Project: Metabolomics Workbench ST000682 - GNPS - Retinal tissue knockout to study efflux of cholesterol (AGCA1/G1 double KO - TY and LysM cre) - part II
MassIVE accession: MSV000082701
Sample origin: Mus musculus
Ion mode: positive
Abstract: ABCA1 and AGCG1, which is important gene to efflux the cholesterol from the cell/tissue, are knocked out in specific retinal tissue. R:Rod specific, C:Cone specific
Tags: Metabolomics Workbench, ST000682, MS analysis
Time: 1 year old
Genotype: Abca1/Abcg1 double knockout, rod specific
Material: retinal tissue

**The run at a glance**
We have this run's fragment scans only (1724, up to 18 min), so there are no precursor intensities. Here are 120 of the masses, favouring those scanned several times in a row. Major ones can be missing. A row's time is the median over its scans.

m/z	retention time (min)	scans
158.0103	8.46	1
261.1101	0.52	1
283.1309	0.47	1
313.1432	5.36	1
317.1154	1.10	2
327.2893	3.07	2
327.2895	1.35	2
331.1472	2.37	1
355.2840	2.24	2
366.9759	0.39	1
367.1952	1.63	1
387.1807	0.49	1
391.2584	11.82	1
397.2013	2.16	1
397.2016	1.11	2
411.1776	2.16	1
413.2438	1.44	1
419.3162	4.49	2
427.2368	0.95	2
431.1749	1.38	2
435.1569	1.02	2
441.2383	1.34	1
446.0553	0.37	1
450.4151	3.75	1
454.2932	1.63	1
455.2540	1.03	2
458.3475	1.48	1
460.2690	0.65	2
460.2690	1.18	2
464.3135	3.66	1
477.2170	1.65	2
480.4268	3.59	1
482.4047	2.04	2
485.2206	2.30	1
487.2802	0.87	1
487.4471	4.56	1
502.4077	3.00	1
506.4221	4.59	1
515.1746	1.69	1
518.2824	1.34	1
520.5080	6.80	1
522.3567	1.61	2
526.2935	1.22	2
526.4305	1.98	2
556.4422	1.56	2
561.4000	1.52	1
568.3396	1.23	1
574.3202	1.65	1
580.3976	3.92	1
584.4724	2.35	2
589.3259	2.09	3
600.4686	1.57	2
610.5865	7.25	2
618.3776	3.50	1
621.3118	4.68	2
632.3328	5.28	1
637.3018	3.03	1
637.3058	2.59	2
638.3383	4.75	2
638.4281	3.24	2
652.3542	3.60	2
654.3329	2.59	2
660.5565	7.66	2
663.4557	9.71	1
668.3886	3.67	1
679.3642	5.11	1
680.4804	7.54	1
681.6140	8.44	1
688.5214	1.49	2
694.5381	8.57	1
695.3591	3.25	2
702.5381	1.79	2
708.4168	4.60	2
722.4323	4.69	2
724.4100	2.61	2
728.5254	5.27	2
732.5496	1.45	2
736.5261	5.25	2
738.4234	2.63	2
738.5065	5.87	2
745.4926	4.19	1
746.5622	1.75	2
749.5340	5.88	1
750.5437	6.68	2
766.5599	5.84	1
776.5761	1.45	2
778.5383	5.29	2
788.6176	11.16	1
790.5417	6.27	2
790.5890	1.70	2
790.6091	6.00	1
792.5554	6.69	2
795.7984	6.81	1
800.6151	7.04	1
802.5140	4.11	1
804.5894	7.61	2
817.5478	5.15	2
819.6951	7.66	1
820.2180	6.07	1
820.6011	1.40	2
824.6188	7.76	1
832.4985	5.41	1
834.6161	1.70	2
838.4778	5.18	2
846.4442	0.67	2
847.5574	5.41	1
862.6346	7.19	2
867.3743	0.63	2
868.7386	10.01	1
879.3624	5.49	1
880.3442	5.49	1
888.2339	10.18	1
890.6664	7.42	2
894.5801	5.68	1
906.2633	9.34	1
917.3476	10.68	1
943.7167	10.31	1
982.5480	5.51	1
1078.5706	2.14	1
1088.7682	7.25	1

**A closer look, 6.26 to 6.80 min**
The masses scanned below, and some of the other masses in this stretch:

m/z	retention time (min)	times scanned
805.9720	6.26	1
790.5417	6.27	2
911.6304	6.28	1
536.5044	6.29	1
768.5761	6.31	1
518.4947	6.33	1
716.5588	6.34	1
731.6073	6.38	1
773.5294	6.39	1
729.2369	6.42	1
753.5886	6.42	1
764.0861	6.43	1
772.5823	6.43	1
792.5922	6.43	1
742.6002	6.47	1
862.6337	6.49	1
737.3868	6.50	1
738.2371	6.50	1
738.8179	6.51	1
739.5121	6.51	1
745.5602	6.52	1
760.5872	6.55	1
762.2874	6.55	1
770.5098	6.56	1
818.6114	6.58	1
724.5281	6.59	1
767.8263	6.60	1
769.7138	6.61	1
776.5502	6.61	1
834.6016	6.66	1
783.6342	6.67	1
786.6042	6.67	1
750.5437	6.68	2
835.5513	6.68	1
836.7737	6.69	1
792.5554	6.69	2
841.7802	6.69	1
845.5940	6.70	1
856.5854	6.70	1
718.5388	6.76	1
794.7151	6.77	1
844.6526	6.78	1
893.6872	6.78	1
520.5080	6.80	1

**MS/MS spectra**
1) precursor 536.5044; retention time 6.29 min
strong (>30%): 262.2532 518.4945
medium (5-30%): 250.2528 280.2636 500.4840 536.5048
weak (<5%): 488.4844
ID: Likely formula C34H65NO3 ([M+H]+, ion C34H66NO3+). Likely class: Sphingolipids.
Assigned peaks:
  m/z 250.2528 C17H32N+
  m/z 262.2532 C18H32N+
  m/z 280.2636 C18H34NO+
  m/z 500.4840 C34H62NO+ (loss of 2 H2O)
  m/z 518.4945 C34H64NO2+ (loss of H2O)
  m/z 536.5048 C34H66NO3+ (precursor)

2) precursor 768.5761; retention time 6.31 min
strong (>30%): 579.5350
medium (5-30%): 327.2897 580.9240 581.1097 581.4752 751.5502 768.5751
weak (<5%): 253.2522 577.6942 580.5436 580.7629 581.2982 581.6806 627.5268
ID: Lipid: PG 34:0 (C40H79O10P, [M+NH4]+).
Assigned peaks:
  m/z 327.2897 C20H39O3+
  m/z 579.5350 C37H71O4+
  m/z 751.5502 C40H80O10P+ (loss of NH3)
  m/z 768.5751 C40H83NO10P+ (precursor)

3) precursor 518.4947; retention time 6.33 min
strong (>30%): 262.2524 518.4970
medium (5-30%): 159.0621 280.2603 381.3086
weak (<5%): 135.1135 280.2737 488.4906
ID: Elutes with scan 1, and the two masses fit one molecule, C34H65NO3, as [M+H]+ there and [M+H-H2O]+ here. The ion is then C34H64NO2+.
Assigned peaks:
  m/z 262.2524 C18H32N+
  m/z 518.4970 C34H64NO2+ (precursor)

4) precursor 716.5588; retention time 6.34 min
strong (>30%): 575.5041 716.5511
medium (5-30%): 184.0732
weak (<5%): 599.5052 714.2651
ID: Ranked ion formulas (unconfirmed): C40H79NO7P+, score 0.78. The first would be C40H78NO7P as [M+H]+. Assuming C40H79NO7P+: fragments: 599.5052 C39H67O4+, 575.5041 C37H67O4+, 184.0732 C5H15NO4P+.

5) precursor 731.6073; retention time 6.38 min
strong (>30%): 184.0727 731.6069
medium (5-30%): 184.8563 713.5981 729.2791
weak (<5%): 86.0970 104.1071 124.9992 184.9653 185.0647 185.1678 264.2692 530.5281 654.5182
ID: Level 3: SM 36:1;O2 | C41H83N2O6P | [M+H]+.
Assigned peaks:
  m/z 86.0970 C5H12N+
  m/z 184.0727 C5H15NO4P+
  m/z 713.5981 C41H82N2O5P+ (loss of H2O)
  m/z 731.6069 C41H84N2O6P+ (precursor)

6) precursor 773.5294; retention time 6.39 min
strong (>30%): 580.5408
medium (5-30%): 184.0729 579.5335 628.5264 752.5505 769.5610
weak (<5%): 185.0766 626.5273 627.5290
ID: Appears at about the same time as scan 2, and the two masses fit one molecule, C40H79O10P, as [M+NH4]+ there and [M+Na]+ here. So this ion is probably C40H79NaO10P+.

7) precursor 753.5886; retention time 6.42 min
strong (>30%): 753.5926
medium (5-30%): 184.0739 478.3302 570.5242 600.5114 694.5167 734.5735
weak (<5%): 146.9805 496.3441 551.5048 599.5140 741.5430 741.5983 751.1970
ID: Elutes with scan 5, and the two masses fit one molecule, C41H83N2O6P, as [M+H]+ there and [M+Na]+ here. So this ion is probably C41H83N2NaO6P+.
Assigned peaks:
  m/z 694.5167 C38H74NNaO6P+ (loss of C3H9N)
  m/z 753.5926 C41H83N2NaO6P+ (precursor)

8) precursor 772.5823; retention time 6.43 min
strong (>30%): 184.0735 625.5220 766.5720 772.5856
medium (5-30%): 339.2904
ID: Likely formula C43H82NO8P ([M+H]+, ion C43H83NO8P+).
Assigned peaks:
  m/z 184.0735 C5H15NO4P+
  m/z 339.2904 C21H39O3+
  m/z 625.5220 C41H69O4+
  m/z 772.5856 C43H83NO8P+ (precursor)

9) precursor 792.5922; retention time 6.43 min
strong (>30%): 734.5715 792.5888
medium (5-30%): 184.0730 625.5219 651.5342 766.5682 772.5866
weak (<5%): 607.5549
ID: Best ion formula, uncertain: C46H83NO7P+.

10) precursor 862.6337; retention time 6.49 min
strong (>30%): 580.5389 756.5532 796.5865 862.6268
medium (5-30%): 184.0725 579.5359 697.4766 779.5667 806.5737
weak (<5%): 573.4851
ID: Best ion formula, uncertain: C50H89NO8P+.
Assigned peaks:
  m/z 184.0725 C5H15NO4P+
  m/z 579.5359 C37H71O4+
  m/z 697.4766 C39H70O8P+ (loss of C11H19N)
  m/z 756.5532 C42H79NO8P+ (loss of C8H10)
  m/z 796.5865 C45H83NO8P+ (loss of C5H6)
  m/z 806.5737 C46H81NO8P+ (loss of C4H8)
  m/z 862.6268 C50H89NO8P+ (precursor)

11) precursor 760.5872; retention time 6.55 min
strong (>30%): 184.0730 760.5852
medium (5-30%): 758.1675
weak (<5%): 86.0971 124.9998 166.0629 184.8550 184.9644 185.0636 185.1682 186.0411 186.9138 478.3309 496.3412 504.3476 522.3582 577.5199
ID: PC 34:1, C42H82NO8P, [M+H]+; phosphatidylcholine by its class-specific fragments. Sum composition; the individual chains are not resolved.
Assigned peaks:
  m/z 86.0971 C5H12N+
  m/z 124.9998 C2H6O4P+
  m/z 184.0730 C5H15NO4P+
  m/z 478.3309 C24H49NO6P+
  m/z 496.3412 C24H51NO7P+
  m/z 504.3476 C26H51NO6P+
  m/z 522.3582 C26H53NO7P+
  m/z 577.5199 C37H69O4+ (loss of C5H14NO4P)
  m/z 760.5852 C42H83NO8P+ (precursor)

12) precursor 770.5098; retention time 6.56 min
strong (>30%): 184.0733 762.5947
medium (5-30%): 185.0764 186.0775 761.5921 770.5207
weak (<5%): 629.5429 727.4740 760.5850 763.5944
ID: Best ion formula, uncertain: C45H73NO7P+. This scan alone may not settle the call. Much of the strong signal is not assigned to this ion.

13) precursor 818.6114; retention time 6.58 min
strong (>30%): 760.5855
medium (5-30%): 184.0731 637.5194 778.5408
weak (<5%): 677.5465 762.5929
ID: Best ion formula, uncertain: C48H85NO7P+. This scan alone may not settle the call. Much of the strong signal is not assigned to this ion.

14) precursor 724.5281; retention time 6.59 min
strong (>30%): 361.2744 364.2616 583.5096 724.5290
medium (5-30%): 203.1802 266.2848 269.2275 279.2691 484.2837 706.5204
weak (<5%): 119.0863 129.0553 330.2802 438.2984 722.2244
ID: A weak lead: PE O-36:5, C41H74NO7P, [M+H]+.
Assigned peaks:
  m/z 203.1802 C15H23+
  m/z 266.2848 C18H36N+
  m/z 269.2275 C20H29+
  m/z 279.2691 C19H35O+
  m/z 361.2744 C23H37O3+
  m/z 438.2984 C21H45NO6P+
  m/z 484.2837 C25H43NO6P+
  m/z 583.5096 C39H67O3+ (loss of C2H8NO4P)
  m/z 706.5204 C41H73NO6P+ (loss of H2O)
  m/z 724.5290 C41H75NO7P+ (precursor)

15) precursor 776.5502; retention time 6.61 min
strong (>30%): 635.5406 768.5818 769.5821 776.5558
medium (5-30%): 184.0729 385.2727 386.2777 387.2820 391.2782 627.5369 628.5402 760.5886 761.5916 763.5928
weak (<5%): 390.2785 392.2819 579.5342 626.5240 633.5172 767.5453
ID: Best ion formula, uncertain: C45H77NO7P+. What was isolated is the M+2 isotope of that ion.

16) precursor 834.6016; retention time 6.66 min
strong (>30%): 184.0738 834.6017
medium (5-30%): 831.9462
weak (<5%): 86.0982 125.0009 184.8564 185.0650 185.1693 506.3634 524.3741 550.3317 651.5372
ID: phosphatidylcholine; PC 40:6; C48H84NO8P; [M+H]+. Sum composition; the individual chains are not resolved.
Assigned peaks:
  m/z 125.0009 C2H6O4P+
  m/z 184.0738 C5H15NO4P+
  m/z 550.3317 C30H49NO6P+
  m/z 834.6017 C48H85NO8P+ (precursor)

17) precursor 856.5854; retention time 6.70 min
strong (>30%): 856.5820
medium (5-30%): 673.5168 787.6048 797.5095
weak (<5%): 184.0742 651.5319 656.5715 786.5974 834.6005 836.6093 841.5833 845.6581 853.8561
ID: Elutes with scan 16, and together they fit one molecule, C48H84NO8P, as [M+H]+ there and [M+Na]+ here. That would make the ion C48H84NNaO8P+.
Assigned peaks:
  m/z 797.5095 C45H75NaO8P+ (loss of C3H9N)
  m/z 856.5820 C48H84NNaO8P+ (precursor)

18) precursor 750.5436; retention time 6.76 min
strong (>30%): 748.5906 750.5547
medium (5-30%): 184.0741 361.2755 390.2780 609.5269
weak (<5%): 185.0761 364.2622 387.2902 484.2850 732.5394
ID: Composition C43H77NO7P+; not identified further.
Assigned peaks:
  m/z 184.0741 C5H15NO4P+
  m/z 361.2755 C23H37O3+
  m/z 387.2902 C25H39O3+
  m/z 484.2850 C25H43NO6P+
  m/z 609.5269 C41H69O3+ (loss of C2H8NO4P)

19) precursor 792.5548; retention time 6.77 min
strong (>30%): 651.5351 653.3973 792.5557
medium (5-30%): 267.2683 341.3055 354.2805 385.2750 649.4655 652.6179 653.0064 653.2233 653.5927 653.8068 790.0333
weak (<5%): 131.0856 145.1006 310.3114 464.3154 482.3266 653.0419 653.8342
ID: PE 40:6, C45H78NO8P, [M+H]+; phosphatidylethanolamine by its class-specific fragments. Only the total of carbons and double bonds is known.
Assigned peaks:
  m/z 267.2683 C18H35O+
  m/z 341.3055 C21H41O3+
  m/z 354.2805 C24H36NO+
  m/z 385.2750 C25H37O3+
  m/z 651.5351 C43H71O4+ (loss of C2H8NO4P)
  m/z 792.5557 C45H79NO8P+ (precursor)

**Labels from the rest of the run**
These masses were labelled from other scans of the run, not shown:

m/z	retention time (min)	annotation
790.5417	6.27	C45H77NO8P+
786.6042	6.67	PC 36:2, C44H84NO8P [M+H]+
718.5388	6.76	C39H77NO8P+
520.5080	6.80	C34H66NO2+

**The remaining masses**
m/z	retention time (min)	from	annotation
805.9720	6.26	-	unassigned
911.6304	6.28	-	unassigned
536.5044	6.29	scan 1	probably C34H65NO3 [M+H]+
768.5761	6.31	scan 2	PG 34:0 or its isomer BMP, C40H79O10P [M+NH4]+
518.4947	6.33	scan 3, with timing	probably [M+H-H2O]+ of the molecule that gives 536.5044 (C34H65NO3)
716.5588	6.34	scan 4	unassigned
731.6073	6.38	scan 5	SM 36:1;O2, C41H83N2O6P [M+H]+
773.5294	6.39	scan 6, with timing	probably [M+Na]+ of the molecule that gives 768.5761 (PG 34:0 or its isomer BMP)
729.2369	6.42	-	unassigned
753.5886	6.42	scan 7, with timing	probably [M+Na]+ of the molecule that gives 731.6073 (SM 36:1;O2)
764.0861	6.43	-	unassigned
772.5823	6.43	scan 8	probably C43H82NO8P [M+H]+
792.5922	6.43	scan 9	tentatively C46H83NO7P+
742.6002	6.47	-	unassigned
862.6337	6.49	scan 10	tentatively C50H89NO8P+
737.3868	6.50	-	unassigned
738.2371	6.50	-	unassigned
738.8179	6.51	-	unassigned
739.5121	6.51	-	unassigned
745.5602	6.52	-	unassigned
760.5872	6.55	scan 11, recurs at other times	PC 34:1, C42H82NO8P [M+H]+ (perhaps background, or a peak's tail)
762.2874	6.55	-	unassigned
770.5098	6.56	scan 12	tentatively C45H73NO7P+ (the spectrum may be mixed)
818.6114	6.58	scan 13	tentatively C48H85NO7P+ (the spectrum may be mixed)
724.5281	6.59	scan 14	tentatively PE O-36:5, C41H74NO7P [M+H]+
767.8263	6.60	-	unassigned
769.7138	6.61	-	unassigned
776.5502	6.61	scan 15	perhaps an isotope peak of C45H77NO7P+
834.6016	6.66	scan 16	PC 40:6, C48H84NO8P [M+H]+
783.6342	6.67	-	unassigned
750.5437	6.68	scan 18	C43H77NO7P+
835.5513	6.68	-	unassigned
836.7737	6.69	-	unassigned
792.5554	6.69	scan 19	PE 40:6, C45H78NO8P [M+H]+
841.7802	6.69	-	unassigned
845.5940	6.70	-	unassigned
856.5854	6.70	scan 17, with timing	probably [M+Na]+ of the molecule that gives 834.6016 (PC 40:6)
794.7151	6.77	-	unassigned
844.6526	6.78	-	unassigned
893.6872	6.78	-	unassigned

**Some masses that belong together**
- At 6.29 min, 2 masses probably come from one molecule, C34H65NO3: 536.5044 [M+H]+ and 518.4947 [M+H-H2O]+.
- At 6.31 min, 2 masses probably come from one molecule, PG 34:0 or its isomer BMP (C40H79O10P): 768.5761 [M+NH4]+ and 773.5294 [M+Na]+.
- At 6.38 min, 2 masses probably come from one molecule, SM 36:1;O2 (C41H83N2O6P): 731.6073 [M+H]+ and 753.5886 [M+Na]+.
- At 6.66 min, 2 masses probably come from one molecule, PC 40:6 (C48H84NO8P): 834.6016 [M+H]+ and 856.5854 [M+Na]+.